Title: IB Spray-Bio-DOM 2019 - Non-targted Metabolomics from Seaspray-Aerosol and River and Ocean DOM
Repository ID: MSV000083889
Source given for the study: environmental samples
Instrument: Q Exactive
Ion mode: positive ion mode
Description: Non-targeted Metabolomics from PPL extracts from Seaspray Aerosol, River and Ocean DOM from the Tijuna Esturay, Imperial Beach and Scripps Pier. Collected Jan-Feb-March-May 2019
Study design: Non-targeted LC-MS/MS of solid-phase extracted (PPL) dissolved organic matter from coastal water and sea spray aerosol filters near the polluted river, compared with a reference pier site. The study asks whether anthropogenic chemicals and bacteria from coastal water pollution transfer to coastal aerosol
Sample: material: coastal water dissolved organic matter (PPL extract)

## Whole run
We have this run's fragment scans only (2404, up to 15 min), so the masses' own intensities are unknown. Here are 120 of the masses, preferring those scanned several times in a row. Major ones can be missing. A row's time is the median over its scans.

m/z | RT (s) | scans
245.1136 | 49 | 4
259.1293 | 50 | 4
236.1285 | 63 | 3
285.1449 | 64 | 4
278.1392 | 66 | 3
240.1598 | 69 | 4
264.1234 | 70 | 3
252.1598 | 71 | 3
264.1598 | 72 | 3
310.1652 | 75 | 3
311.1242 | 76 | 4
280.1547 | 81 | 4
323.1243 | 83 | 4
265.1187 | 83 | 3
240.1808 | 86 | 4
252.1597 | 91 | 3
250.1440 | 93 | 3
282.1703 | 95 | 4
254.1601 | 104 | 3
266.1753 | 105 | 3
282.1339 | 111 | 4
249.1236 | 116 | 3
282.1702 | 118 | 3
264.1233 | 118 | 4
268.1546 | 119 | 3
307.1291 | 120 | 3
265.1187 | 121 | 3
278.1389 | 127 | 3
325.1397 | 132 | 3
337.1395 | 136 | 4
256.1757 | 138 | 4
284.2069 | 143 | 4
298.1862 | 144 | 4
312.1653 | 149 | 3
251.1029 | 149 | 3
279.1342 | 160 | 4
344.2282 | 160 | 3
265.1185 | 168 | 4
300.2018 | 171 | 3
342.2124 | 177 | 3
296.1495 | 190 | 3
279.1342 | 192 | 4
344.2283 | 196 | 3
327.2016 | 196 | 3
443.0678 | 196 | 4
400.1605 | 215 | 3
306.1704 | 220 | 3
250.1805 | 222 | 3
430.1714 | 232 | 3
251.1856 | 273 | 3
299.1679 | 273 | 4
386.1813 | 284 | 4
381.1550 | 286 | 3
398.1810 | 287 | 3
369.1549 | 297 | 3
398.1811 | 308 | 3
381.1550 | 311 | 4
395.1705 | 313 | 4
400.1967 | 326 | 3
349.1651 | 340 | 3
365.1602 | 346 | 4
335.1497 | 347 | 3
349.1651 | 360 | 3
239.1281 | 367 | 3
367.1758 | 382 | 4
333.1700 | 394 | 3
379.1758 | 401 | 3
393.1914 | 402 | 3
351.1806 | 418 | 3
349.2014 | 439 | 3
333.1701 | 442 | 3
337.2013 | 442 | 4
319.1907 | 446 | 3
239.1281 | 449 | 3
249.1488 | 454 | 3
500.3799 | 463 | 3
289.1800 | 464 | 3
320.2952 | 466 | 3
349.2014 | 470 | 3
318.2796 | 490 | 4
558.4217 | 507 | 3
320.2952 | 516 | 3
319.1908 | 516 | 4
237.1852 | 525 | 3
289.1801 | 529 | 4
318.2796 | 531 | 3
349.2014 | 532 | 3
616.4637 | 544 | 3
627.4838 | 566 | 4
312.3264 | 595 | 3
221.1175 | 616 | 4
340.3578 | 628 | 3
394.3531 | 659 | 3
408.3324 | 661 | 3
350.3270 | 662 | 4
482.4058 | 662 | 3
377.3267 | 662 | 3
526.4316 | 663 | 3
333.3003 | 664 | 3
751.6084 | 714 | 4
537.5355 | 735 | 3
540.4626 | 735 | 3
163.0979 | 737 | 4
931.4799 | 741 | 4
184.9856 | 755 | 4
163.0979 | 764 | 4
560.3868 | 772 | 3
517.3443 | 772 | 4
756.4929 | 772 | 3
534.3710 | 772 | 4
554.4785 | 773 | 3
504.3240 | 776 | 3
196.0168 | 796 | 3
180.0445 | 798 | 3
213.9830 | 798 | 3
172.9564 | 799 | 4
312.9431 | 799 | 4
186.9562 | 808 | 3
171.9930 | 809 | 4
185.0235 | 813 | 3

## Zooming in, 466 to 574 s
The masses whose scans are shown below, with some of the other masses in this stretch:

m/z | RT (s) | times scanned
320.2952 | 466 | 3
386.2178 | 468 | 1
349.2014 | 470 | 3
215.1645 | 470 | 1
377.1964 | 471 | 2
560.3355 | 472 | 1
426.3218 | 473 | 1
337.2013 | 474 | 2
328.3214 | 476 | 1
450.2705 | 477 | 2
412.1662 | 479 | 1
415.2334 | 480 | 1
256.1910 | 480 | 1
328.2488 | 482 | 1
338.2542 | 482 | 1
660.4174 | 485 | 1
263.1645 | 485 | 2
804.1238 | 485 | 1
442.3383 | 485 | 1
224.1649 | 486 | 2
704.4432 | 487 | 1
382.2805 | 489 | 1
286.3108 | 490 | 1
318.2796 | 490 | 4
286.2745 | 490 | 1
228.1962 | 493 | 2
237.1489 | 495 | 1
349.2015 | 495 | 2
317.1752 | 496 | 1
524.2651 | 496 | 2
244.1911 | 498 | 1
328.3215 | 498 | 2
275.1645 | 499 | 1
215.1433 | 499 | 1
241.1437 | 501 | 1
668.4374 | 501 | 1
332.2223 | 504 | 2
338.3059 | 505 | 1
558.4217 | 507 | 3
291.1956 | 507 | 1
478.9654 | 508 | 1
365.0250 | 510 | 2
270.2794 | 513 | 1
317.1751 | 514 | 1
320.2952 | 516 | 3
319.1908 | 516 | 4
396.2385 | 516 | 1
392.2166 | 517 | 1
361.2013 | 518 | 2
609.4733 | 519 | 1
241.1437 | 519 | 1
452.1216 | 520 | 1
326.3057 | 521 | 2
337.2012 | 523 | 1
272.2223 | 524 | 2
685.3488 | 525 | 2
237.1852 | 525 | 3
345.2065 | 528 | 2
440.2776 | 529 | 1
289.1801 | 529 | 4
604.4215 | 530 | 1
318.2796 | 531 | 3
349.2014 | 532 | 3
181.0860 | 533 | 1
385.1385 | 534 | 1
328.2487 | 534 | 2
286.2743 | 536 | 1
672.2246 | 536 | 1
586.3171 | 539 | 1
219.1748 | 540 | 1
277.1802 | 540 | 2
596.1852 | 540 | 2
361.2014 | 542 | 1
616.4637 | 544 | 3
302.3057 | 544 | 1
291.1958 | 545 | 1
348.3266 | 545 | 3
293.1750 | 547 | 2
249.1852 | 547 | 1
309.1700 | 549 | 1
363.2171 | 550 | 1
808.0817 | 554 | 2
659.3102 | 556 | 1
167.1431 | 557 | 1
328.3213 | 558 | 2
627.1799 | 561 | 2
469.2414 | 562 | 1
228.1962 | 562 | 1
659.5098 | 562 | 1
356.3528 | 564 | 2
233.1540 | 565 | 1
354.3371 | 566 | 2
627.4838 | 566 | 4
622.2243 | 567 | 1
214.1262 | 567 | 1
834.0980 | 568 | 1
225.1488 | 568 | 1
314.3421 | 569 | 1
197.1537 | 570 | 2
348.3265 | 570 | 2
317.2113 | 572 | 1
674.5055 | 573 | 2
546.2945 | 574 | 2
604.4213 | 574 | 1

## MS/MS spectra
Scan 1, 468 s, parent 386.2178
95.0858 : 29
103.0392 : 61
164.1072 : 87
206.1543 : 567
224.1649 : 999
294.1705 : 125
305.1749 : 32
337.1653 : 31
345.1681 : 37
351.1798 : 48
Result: Composition C19H32NO7+; not identified further.
Peak formulas, by exact mass: 103.0392 C4H7O3+ | 164.1072 C10H14NO+ | 206.1543 C13H20NO+ | 224.1649 C13H22NO2+ | 294.1705 C16H24NO4+ (loss of C3H8O3) | 351.1798 C19H27O6+ (loss of H2O + NH3)

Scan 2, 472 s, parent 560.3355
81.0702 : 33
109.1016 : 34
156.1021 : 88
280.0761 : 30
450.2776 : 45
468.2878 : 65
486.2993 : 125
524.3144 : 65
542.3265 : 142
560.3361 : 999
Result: Formula C28H50NO8P ([M+H]+), rings plus double bonds: 5. No structure assigned.
Peak formulas, by exact mass: 81.0702 C6H9+ | 109.1016 C8H13+ | 156.1021 C8H14NO2+ | 450.2776 C25H41NO4P+ | 468.2878 C25H43NO5P+ (loss of C3H8O3) | 486.2993 C25H45NO6P+ (loss of C3H6O2) | 524.3144 C28H47NO6P+ (loss of 2 H2O) | 542.3265 C28H49NO7P+ (loss of H2O) | 560.3361 C28H51NO8P+ (precursor)

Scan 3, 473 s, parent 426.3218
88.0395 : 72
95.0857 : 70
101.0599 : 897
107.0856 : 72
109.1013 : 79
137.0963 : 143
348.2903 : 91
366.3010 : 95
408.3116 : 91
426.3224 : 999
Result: Composition C24H44NO5+; not identified further.
Peak formulas, by exact mass: 88.0395 C3H6NO2+ | 95.0857 C7H11+ | 101.0599 C5H9O2+ | 107.0856 C8H11+ | 109.1013 C8H13+ | 137.0963 C9H13O+ | 348.2903 C22H38NO2+ (loss of C2H6O3) | 366.3010 C22H40NO3+ (loss of C2H4O2) | 408.3116 C24H42NO4+ (loss of H2O) | 426.3224 C24H44NO5+ (precursor)

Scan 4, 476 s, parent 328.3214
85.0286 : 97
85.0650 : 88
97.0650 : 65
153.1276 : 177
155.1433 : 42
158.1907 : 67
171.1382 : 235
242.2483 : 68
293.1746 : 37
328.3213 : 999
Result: Tentative composition C20H42NO2+.
Peak formulas, by exact mass: 85.0286 C4H5O2+ | 85.0650 C5H9O+ | 97.0650 C6H9O+ | 153.1276 C10H17O+ | 155.1433 C10H19O+ | 158.1907 C10H24N+ | 171.1382 C10H19O2+ | 242.2483 C15H32NO+ (loss of C5H10O) | 328.3213 C20H42NO2+ (precursor)

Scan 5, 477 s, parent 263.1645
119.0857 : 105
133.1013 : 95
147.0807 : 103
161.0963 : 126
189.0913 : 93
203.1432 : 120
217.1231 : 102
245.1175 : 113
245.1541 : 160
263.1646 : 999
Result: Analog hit: parthenolide | C=C1C(=O)OC2C1CCC(C)=CCCC1(C)OC21 | [M+H]+ | delta +14.0157 | +CH2. 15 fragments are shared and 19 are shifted. Formula C16H22O3, [M+H]+. The scaffold is a hypothesis.
Peak formulas, by exact mass: 119.0857 C9H11+ | 133.1013 C10H13+ | 147.0807 C10H11O+ | 161.0963 C11H13O+ | 189.0913 C12H13O2+ (loss of C4H10O) | 203.1432 C14H19O+ (loss of C2H4O2) | 217.1231 C14H17O2+ (loss of C2H6O) | 245.1541 C16H21O2+ (loss of H2O) | 263.1646 C16H23O3+ (precursor)

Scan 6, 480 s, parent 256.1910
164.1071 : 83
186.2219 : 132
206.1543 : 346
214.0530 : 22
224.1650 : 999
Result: C14H26NO3+; most likely C14H25NO3 as [M+H]+. No structure assigned.
Peak formulas, by exact mass: 206.1543 C13H20NO+ | 224.1650 C13H22NO2+ (loss of CH4O)

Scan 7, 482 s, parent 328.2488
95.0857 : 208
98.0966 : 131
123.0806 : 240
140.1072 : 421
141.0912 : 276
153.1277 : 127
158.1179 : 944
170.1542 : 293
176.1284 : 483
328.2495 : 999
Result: Composition C18H34NO4+; not identified further.
Peak formulas, by exact mass: 95.0857 C7H11+ | 98.0966 C6H12N+ | 123.0806 C8H11O+ | 140.1072 C8H14NO+ | 141.0912 C8H13O2+ | 153.1277 C10H17O+ | 158.1179 C8H16NO2+ | 170.1542 C10H20NO+ | 176.1284 C8H18NO3+ | 328.2495 C18H34NO4+ (precursor)

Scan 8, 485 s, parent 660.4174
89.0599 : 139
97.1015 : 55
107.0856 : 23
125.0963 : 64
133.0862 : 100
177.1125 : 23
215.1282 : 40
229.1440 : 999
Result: C30H62NO14+; most likely C30H58O14 as [M+NH4]+. No structure assigned. Class: Fatty Acyls.
Peak formulas, by exact mass: 89.0599 C4H9O2+ | 97.1015 C7H13+ | 125.0963 C8H13O+ | 133.0862 C6H13O3+ | 215.1282 C11H19O4+ | 229.1440 C12H21O4+
Possible structures for C30H58O14 [M+NH4]+ (probability): COC(=O)CCCCCCCC(=O)OCCOCCOCCOCCOCCOCCOCCOCCOCCOCCO (in silico) 0.07 | O=C(O)CCCCCCCCC(=O)OCCOCCOCCOCCOCCOCCOCCOCCOCCOCCO (in silico) 0.06 | other 0.87

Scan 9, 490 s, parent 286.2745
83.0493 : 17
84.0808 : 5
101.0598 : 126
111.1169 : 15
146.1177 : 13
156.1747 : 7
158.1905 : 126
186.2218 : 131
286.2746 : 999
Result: C17H36NO2+; most likely C17H36NO2 as [M]+. No structure assigned. Class: Fatty Acyls.
Peak formulas, by exact mass: 83.0493 C5H7O+ | 101.0598 C5H9O2+ | 111.1169 C8H15+ | 146.1177 C7H16NO2+ | 156.1747 C10H22N+ | 158.1905 C10H24N+ | 186.2218 C12H28N+ | 286.2746 C17H36NO2+ (precursor)
Possible structures for C17H36NO2 [M]+ (probability): CCCCCCCCCC[N+](C)(C)CCCCC(=O)O (in silico) 0.19 | other 0.81

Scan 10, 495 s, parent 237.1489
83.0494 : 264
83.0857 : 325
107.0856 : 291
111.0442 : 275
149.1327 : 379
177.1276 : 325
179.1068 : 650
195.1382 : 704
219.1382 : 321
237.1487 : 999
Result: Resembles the [M+H-2H2O]+ spectrum of Dihydroartemisinin (CC1CCC2C(C)C(O)OC3OC4(C)CCC1C32OO4, m/z 249.1485); the precursor differs by -C. (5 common, 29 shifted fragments) That gives C14H21O3+. Treat the relationship as a lead only.
Peak formulas, by exact mass: 83.0494 C5H7O+ | 83.0857 C6H11+ | 107.0856 C8H11+ | 149.1327 C11H17+ (loss of C3H4O3) | 177.1276 C12H17O+ (loss of C2H4O2) | 179.1068 C11H15O2+ (loss of C3H6O) | 219.1382 C14H19O2+ (loss of H2O) | 237.1487 C14H21O3+ (precursor)

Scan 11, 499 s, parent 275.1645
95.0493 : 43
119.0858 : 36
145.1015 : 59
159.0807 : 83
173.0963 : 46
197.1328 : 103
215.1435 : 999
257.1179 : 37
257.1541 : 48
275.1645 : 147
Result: Composition C17H23O3+; not identified further.
Peak formulas, by exact mass: 95.0493 C6H7O+ | 145.1015 C11H13+ | 159.0807 C11H11O+ | 173.0963 C12H13O+ | 197.1328 C15H17+ (loss of C2H6O3) | 215.1435 C15H19O+ (loss of C2H4O2) | 257.1541 C17H21O2+ (loss of H2O) | 275.1645 C17H23O3+ (precursor)

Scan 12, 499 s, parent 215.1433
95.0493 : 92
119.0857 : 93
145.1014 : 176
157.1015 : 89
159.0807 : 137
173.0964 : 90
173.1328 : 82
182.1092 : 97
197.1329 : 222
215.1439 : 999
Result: Composition C15H19O+; not identified further. Class: Prenol lipids.
Peak formulas, by exact mass: 95.0493 C6H7O+ | 119.0857 C9H11+ (loss of C6H8O) | 145.1014 C11H13+ (loss of C4H6O) | 157.1015 C12H13+ (loss of C3H6O) | 159.0807 C11H11O+ (loss of C4H8) | 173.0964 C12H13O+ (loss of C3H6) | 173.1328 C13H17+ (loss of C2H2O) | 182.1092 C14H14+• | 197.1329 C15H17+ (loss of H2O) | 215.1439 C15H19O+ (precursor)

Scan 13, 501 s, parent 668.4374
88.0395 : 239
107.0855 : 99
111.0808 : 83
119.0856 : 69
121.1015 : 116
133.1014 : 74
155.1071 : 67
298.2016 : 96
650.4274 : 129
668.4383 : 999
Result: Composition C36H62NO10+; not identified further.
Peak formulas, by exact mass: 88.0395 C3H6NO2+ | 107.0855 C8H11+ | 111.0808 C7H11O+ | 119.0856 C9H11+ | 121.1015 C9H13+ | 133.1014 C10H13+ | 155.1071 C9H15O2+ | 298.2016 C16H28NO4+ | 650.4274 C36H60NO9+ (loss of H2O) | 668.4383 C36H62NO10+ (precursor)

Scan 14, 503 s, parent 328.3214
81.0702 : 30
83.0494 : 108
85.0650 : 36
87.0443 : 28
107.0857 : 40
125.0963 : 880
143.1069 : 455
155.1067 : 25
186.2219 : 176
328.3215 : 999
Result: Composition C20H42NO2+; not identified further.
Peak formulas, by exact mass: 83.0494 C5H7O+ | 85.0650 C5H9O+ | 107.0857 C8H11+ | 125.0963 C8H13O+ | 143.1069 C8H15O2+ | 186.2219 C12H28N+ | 328.3215 C20H42NO2+ (precursor)

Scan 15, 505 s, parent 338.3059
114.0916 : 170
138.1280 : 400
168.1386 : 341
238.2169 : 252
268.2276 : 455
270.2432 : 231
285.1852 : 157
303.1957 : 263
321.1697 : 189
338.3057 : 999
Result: Composition C21H40NO2+; not identified further.
Peak formulas, by exact mass: 114.0916 C6H12NO+ | 138.1280 C9H16N+ | 168.1386 C10H18NO+ | 238.2169 C15H28NO+ | 268.2276 C16H30NO2+ (loss of C5H10) | 270.2432 C16H32NO2+ (loss of C5H8) | 338.3057 C21H40NO2+ (precursor)

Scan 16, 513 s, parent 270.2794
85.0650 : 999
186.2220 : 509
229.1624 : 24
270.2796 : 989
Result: Composition C17H36NO+; not identified further. May be an in-source fragment.
Peak formulas, by exact mass: 85.0650 C5H9O+ | 186.2220 C12H28N+ (loss of C5H8O) | 270.2796 C17H36NO+ (precursor)

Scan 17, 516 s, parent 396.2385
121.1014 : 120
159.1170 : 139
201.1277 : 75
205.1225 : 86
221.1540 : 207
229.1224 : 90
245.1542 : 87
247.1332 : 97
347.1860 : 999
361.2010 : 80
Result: Composition C21H34NO6+; not identified further.
Peak formulas, by exact mass: 121.1014 C9H13+ | 159.1170 C12H15+ | 201.1277 C14H17O+ | 205.1225 C13H17O2+ | 221.1540 C14H21O2+ | 245.1542 C16H21O2+ | 247.1332 C15H19O3+ | 347.1860 C20H27O5+ | 361.2010 C21H29O5+ (loss of H2O + NH3)

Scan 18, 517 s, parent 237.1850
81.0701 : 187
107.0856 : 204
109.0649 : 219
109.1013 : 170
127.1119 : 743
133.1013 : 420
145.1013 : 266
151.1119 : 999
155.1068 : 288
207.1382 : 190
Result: Composition C15H25O2+; not identified further.
Peak formulas, by exact mass: 81.0701 C6H9+ | 107.0856 C8H11+ | 109.0649 C7H9O+ | 109.1013 C8H13+ | 127.1119 C8H15O+ | 133.1013 C10H13+ | 151.1119 C10H15O+ (loss of C5H10O) | 155.1068 C9H15O2+ (loss of C6H10) | 207.1382 C13H19O2+ (loss of C2H6)

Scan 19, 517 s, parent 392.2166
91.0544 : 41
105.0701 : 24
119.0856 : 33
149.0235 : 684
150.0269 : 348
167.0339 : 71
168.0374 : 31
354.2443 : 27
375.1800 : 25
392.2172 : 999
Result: C22H31O6+; most likely C22H30O6 as [M+H]+. No structure assigned. What was isolated is the M+1 isotope of that ion.

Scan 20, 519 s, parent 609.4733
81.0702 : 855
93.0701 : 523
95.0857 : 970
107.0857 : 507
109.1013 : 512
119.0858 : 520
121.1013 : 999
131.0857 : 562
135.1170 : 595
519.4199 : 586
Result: Tentative composition C36H65O7+.
Peak formulas, by exact mass: 81.0702 C6H9+ | 93.0701 C7H9+ | 95.0857 C7H11+ | 107.0857 C8H11+ | 109.1013 C8H13+ | 119.0858 C9H11+ | 121.1013 C9H13+ | 131.0857 C10H11+ | 135.1170 C10H15+ | 519.4199 C36H55O2+

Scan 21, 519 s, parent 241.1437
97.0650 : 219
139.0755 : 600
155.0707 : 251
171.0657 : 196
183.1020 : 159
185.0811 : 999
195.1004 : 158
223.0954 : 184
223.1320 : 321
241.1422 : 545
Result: Mass differences fit C4H8 to 185.0811. By mass alone: 171.0657 C8H11O4+, 155.0707 C8H11O3+, 139.0755 C8H11O2+, 97.0650 C6H9O+.

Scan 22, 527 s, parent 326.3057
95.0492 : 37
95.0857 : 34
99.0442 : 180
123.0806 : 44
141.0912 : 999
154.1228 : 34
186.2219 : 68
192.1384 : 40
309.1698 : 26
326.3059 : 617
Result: Composition C20H40NO2+; not identified further.
Peak formulas, by exact mass: 99.0442 C5H7O2+ | 123.0806 C8H11O+ | 141.0912 C8H13O2+ | 186.2219 C12H28N+ | 326.3059 C20H40NO2+ (precursor)

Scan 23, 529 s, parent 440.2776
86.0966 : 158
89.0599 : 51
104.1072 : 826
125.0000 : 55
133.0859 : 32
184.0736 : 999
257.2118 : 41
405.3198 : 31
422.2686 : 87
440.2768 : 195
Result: Level 3: LPC 12:0 | C20H42NO7P | [M+H]+.
Peak formulas, by exact mass: 86.0966 C5H12N+ | 89.0599 C4H9O2+ | 104.1072 C5H14NO+ | 125.0000 C2H6O4P+ | 184.0736 C5H15NO4P+ | 257.2118 C15H29O3+ | 440.2768 C20H43NO7P+ (precursor)

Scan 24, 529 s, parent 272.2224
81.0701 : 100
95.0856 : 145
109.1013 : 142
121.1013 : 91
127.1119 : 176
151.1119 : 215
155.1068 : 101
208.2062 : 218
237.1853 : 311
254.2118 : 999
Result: C15H30NO3+; most likely C15H29NO3 as [M+H]+. No structure assigned.
Peak formulas, by exact mass: 81.0701 C6H9+ | 95.0856 C7H11+ | 109.1013 C8H13+ | 121.1013 C9H13+ | 127.1119 C8H15O+ | 155.1068 C9H15O2+ | 208.2062 C14H26N+ (loss of CH2O2 + H2O) | 237.1853 C15H25O2+ (loss of H2O + NH3) | 254.2118 C15H28NO2+ (loss of H2O)
Possible structures for C15H29NO3 [M+H]+ (probability): 15-amino-15-oxopentadecanoic acid, NC(=O)CCCCCCCCCCCCCC(=O)O (in silico) 0.16 | other 0.84

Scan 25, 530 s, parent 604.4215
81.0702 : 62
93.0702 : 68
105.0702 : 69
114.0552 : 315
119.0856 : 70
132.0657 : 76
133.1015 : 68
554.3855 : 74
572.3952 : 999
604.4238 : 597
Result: Composition C35H58NO7+; not identified further.
Peak formulas, by exact mass: 81.0702 C6H9+ | 93.0702 C7H9+ | 105.0702 C8H9+ | 114.0552 C5H8NO2+ | 119.0856 C9H11+ | 132.0657 C5H10NO3+ | 133.1015 C10H13+ | 554.3855 C34H52NO5+ | 572.3952 C34H54NO6+ (loss of CH4O) | 604.4238 C35H58NO7+ (precursor)

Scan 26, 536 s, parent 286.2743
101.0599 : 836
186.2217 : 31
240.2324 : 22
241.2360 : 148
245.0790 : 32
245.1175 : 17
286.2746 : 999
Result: Composition C17H36NO2+; not identified further.
Peak formulas, by exact mass: 101.0599 C5H9O2+ | 286.2746 C17H36NO2+ (precursor)

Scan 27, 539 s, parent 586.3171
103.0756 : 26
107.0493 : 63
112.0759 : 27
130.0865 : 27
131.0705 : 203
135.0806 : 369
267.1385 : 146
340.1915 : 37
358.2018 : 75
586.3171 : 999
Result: C36H44NO6+; most likely C36H43NO6 as [M+H]+. No structure assigned. Class: Benzene and substituted derivatives.
Peak formulas, by exact mass: 103.0756 C5H11O2+ | 107.0493 C7H7O+ | 112.0759 C6H10NO+ | 130.0865 C6H12NO2+ | 131.0705 C6H11O3+ | 135.0806 C9H11O+ | 267.1385 C18H19O2+ | 340.1915 C21H26NO3+ | 358.2018 C21H28NO4+ | 586.3171 C36H44NO6+ (precursor)
Possible structures for C36H43NO6 [M+H]+ (probability): CC(C)(c1ccc(O)cc1)c1ccc(OCC(O)CNCC(O)COc2ccc(C(C)(C)c3ccc(O)cc3)cc2)cc1 (in silico) 0.18 | other 0.82

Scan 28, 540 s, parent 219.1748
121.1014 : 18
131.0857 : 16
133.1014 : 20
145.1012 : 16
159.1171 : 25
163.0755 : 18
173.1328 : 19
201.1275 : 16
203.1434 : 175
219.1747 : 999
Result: Composition C15H23O+; not identified further.
Peak formulas, by exact mass: 121.1014 C9H13+ (loss of C6H10O) | 131.0857 C10H11+ (loss of C5H12O) | 133.1014 C10H13+ (loss of C5H10O) | 145.1012 C11H13+ (loss of C4H10O) | 159.1171 C12H15+ (loss of C3H8O) | 173.1328 C13H17+ (loss of C2H6O) | 203.1434 C14H19O+ (loss of CH4) | 219.1747 C15H23O+ (precursor)

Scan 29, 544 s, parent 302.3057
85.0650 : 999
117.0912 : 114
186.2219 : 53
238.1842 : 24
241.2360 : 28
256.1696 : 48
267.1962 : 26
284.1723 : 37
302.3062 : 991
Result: Tentative composition C18H40NO2+.
Peak formulas, by exact mass: 85.0650 C5H9O+ | 117.0912 C6H13O2+ | 186.2219 C12H28N+ | 302.3062 C18H40NO2+ (precursor)

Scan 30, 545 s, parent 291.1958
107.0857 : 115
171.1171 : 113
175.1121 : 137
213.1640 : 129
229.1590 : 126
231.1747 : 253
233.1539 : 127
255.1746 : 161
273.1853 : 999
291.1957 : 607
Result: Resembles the [M+H]+ spectrum of parthenolide (C=C1C(=O)OC2C1CCC(C)=CCCC1(C)OC21, m/z 249.1485); the precursor differs by +C3H6. 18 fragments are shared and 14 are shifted. Likely C18H26O3, observed as [M+H]+. The formula is firmer than the structure.
Peak formulas, by exact mass: 107.0857 C8H11+ | 171.1171 C13H15+ | 175.1121 C12H15O+ | 213.1640 C16H21+ (loss of C2H6O3) | 231.1747 C16H23O+ (loss of C2H4O2) | 233.1539 C15H21O2+ (loss of C3H6O) | 255.1746 C18H23O+ (loss of 2 H2O) | 273.1853 C18H25O2+ (loss of H2O) | 291.1957 C18H27O3+ (precursor)

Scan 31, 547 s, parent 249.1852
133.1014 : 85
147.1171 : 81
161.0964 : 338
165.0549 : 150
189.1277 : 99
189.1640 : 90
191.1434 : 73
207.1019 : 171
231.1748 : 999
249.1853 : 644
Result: C16H25O2+; most likely C16H24O2 as [M+H]+. No structure assigned.
Peak formulas, by exact mass: 133.1014 C10H13+ | 147.1171 C11H15+ | 161.0964 C11H13O+ (loss of C5H12O) | 189.1277 C13H17O+ (loss of C3H8O) | 189.1640 C14H21+ (loss of C2H4O2) | 191.1434 C13H19O+ (loss of C3H6O) | 231.1748 C16H23O+ (loss of H2O) | 249.1853 C16H25O2+ (precursor)

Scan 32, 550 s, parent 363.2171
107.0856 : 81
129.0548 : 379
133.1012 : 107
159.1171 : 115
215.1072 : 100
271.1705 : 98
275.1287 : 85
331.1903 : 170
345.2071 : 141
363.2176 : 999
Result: Composition C21H31O5+; not identified further.
Peak formulas, by exact mass: 107.0856 C8H11+ | 129.0548 C6H9O3+ | 133.1012 C10H13+ | 159.1171 C12H15+ | 215.1072 C14H15O2+ | 271.1705 C18H23O2+ (loss of C3H8O3) | 275.1287 C16H19O4+ (loss of C5H12O) | 331.1903 C20H27O4+ (loss of CH4O) | 345.2071 C21H29O4+ (loss of H2O) | 363.2176 C21H31O5+ (precursor)

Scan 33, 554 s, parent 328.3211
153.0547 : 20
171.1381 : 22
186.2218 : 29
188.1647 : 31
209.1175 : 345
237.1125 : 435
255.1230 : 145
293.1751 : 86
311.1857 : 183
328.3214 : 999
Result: Tentative composition C20H42NO2+. Some main peaks are unassigned, so the spectrum may be mixed.

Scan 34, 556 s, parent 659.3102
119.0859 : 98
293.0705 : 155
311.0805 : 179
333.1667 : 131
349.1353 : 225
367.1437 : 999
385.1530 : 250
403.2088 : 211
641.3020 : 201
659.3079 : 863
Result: Best formula C34H39FN8O5 as [M+H]+; not identified further.
Peak formulas, by exact mass: 311.0805 C13H8FN8O+ | 333.1667 C15H21N6O3+ | 349.1353 C21H18FN2O2+ | 403.2088 C19H27N6O4+ | 641.3020 C34H38FN8O4+ (loss of H2O) | 659.3079 C34H40FN8O5+ (precursor)

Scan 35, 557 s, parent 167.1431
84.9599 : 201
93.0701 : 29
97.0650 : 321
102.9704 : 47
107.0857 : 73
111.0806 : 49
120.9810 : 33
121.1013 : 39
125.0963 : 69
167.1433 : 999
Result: C11H19O+; most likely C11H18O as [M+H]+. No structure assigned.
Peak formulas, by exact mass: 93.0701 C7H9+ (loss of C4H10O) | 97.0650 C6H9O+ (loss of C5H10) | 107.0857 C8H11+ (loss of C3H8O) | 111.0806 C7H11O+ (loss of C4H8) | 121.1013 C9H13+ (loss of C2H6O) | 125.0963 C8H13O+ (loss of C3H6) | 167.1433 C11H19O+ (precursor)

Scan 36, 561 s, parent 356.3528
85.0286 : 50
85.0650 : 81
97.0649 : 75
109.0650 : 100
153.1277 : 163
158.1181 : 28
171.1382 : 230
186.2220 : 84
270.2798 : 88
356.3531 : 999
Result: Composition C22H46NO2+; not identified further. A better scan would help confirm this.
Peak formulas, by exact mass: 85.0286 C4H5O2+ | 85.0650 C5H9O+ | 97.0649 C6H9O+ | 109.0650 C7H9O+ | 153.1277 C10H17O+ | 158.1181 C8H16NO2+ | 171.1382 C10H19O2+ | 186.2220 C12H28N+ | 270.2798 C17H36NO+ (loss of C5H10O) | 356.3531 C22H46NO2+ (precursor)

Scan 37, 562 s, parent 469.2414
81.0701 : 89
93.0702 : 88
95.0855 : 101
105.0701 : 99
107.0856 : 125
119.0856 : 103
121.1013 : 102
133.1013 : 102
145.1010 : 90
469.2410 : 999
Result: C22H38NaO9+; most likely C22H38O9 as [M+Na]+. No structure assigned. Another ion of the same compound would help confirm this.
Peak formulas, by exact mass: 81.0701 C6H9+ | 93.0702 C7H9+ | 95.0855 C7H11+ | 105.0701 C8H9+ | 107.0856 C8H11+ | 119.0856 C9H11+ | 121.1013 C9H13+ | 133.1013 C10H13+ | 145.1010 C11H13+ | 469.2410 C22H38NaO9+ (precursor)

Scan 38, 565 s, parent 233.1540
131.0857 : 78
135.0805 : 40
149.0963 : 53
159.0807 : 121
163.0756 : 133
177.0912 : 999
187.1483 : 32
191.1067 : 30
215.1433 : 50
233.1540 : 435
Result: Composition C15H21O2+; not identified further.
Peak formulas, by exact mass: 131.0857 C10H11+ | 149.0963 C10H13O+ (loss of C5H8O) | 159.0807 C11H11O+ (loss of C4H10O) | 163.0756 C10H11O2+ (loss of C5H10) | 177.0912 C11H13O2+ (loss of C4H8) | 215.1433 C15H19O+ (loss of H2O) | 233.1540 C15H21O2+ (precursor)

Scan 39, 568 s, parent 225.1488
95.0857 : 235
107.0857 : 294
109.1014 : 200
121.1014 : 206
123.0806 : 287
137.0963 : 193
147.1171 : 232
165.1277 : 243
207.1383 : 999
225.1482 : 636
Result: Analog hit: FA 18:2;O3 | [M+H-2H2O]+ | delta -68.0626 | -C5H8. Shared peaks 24, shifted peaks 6. That gives C13H21O3+. Treat the relationship as a lead only.
Peak formulas, by exact mass: 95.0857 C7H11+ | 107.0857 C8H11+ | 109.1014 C8H13+ | 121.1014 C9H13+ | 123.0806 C8H11O+ | 137.0963 C9H13O+ (loss of C4H8O2) | 147.1171 C11H15+ (loss of C2H6O3) | 207.1383 C13H19O2+ (loss of H2O) | 225.1482 C13H21O3+ (precursor)

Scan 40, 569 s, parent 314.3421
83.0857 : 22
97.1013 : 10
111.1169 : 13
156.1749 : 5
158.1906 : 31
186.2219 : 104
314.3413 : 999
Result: Composition C20H44NO+; not identified further.
Peak formulas, by exact mass: 83.0857 C6H11+ | 97.1013 C7H13+ | 111.1169 C8H15+ | 156.1749 C10H22N+ | 158.1906 C10H24N+ | 186.2219 C12H28N+ | 314.3413 C20H44NO+ (precursor)
Possible structures for C20H44NO [M]+ (probability): decyl-(8-hydroxyoctyl)-dimethylazanium, CCCCCCCCCC[N+](C)(C)CCCCCCCCO 0.10 | other 0.90

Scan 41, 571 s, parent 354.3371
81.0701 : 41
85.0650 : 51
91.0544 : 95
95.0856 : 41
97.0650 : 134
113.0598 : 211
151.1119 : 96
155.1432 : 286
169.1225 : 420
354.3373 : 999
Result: Tentative composition C22H44NO2+.
Peak formulas, by exact mass: 81.0701 C6H9+ | 85.0650 C5H9O+ | 91.0544 C7H7+ | 95.0856 C7H11+ | 97.0650 C6H9O+ | 113.0598 C6H9O2+ | 151.1119 C10H15O+ | 155.1432 C10H19O+ | 169.1225 C10H17O2+ | 354.3373 C22H44NO2+ (precursor)

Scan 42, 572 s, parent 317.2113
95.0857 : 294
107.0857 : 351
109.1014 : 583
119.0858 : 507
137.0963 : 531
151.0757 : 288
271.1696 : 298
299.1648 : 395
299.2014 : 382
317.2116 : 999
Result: Composition C20H29O3+; not identified further.
Peak formulas, by exact mass: 95.0857 C7H11+ | 107.0857 C8H11+ | 109.1014 C8H13+ | 119.0858 C9H11+ | 137.0963 C9H13O+ | 151.0757 C9H11O2+ | 271.1696 C18H23O2+ (loss of C2H6O) | 299.2014 C20H27O2+ (loss of H2O) | 317.2116 C20H29O3+ (precursor)

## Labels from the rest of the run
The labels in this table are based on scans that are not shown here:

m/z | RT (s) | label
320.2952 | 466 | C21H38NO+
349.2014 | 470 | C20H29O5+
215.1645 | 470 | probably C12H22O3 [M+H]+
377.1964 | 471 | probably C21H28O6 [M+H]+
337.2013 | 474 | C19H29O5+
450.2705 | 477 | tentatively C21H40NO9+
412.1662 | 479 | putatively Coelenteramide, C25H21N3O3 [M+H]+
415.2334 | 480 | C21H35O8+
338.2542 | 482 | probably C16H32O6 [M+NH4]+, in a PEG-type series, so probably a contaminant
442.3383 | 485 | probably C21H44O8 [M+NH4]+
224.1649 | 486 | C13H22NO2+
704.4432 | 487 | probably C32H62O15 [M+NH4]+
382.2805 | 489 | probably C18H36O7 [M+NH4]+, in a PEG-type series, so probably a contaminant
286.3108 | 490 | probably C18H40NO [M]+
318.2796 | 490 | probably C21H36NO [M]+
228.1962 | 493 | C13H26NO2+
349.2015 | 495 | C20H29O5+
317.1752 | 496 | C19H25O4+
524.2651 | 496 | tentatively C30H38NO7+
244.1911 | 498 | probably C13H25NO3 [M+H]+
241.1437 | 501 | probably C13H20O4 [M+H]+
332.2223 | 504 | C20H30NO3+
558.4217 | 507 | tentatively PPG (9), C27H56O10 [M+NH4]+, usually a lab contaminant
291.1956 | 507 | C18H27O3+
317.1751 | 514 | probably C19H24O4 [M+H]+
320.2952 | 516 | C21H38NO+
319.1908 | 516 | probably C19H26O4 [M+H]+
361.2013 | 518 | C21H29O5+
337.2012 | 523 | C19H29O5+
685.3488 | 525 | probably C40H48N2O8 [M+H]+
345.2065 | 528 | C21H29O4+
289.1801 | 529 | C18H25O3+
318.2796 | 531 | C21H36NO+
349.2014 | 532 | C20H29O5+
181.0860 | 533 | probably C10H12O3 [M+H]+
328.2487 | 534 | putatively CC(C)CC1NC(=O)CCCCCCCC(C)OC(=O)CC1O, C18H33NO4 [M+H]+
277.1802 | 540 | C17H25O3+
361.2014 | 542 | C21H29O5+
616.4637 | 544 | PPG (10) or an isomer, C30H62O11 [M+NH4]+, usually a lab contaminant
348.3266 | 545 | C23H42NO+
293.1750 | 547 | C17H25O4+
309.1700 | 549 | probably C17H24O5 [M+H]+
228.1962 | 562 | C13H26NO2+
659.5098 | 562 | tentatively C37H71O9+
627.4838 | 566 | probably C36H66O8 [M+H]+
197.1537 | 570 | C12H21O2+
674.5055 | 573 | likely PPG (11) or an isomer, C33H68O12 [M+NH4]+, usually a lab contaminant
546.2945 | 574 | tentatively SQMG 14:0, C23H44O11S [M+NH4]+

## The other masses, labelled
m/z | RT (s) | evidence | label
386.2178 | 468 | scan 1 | C19H32NO7+
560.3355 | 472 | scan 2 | probably C28H50NO8P [M+H]+
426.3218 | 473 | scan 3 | C24H44NO5+
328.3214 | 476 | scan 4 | tentatively C20H42NO2+
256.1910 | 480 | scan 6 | probably C14H25NO3 [M+H]+
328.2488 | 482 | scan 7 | C18H34NO4+
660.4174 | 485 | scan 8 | probably C30H58O14 [M+NH4]+
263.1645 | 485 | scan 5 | probably C16H22O3 [M+H]+
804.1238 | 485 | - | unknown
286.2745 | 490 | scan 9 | probably C17H36NO2 [M]+
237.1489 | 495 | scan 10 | C14H21O3+
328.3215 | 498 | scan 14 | C20H42NO2+
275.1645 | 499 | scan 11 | C17H23O3+
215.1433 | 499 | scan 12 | C15H19O+
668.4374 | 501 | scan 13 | C36H62NO10+
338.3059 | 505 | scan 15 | C21H40NO2+
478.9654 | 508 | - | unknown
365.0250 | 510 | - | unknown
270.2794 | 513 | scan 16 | C17H36NO+
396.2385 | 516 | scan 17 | C21H34NO6+
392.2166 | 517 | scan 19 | perhaps an isotope peak of C22H31O6+
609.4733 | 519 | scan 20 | tentatively C36H65O7+
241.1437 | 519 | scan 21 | unknown
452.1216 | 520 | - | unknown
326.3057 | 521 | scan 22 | C20H40NO2+
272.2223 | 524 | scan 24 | probably C15H29NO3 [M+H]+
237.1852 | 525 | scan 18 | C15H25O2+
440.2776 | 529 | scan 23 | LPC 12:0, C20H42NO7P [M+H]+
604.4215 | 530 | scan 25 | C35H58NO7+
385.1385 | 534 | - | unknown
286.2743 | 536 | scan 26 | C17H36NO2+
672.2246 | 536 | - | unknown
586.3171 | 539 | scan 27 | probably C36H43NO6 [M+H]+
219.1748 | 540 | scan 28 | C15H23O+
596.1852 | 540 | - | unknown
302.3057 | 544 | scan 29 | tentatively C18H40NO2+
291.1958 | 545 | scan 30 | probably C18H26O3 [M+H]+
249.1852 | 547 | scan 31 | probably C16H24O2 [M+H]+
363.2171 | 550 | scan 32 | C21H31O5+
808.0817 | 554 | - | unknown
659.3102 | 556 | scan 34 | probably C34H39FN8O5 [M+H]+
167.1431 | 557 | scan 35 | probably C11H18O [M+H]+
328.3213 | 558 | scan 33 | tentatively C20H42NO2+ (the spectrum may be mixed)
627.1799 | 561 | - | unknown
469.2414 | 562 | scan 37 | probably C22H38O9 [M+Na]+
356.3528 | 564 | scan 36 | probably C22H46NO2+
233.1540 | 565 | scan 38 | C15H21O2+
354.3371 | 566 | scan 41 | tentatively C22H44NO2+
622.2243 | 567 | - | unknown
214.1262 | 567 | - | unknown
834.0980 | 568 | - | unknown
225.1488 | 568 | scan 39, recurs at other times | C13H21O3+ (perhaps background, or a peak's tail)
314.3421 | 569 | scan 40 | C20H44NO+
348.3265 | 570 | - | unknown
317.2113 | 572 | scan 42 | C20H29O3+
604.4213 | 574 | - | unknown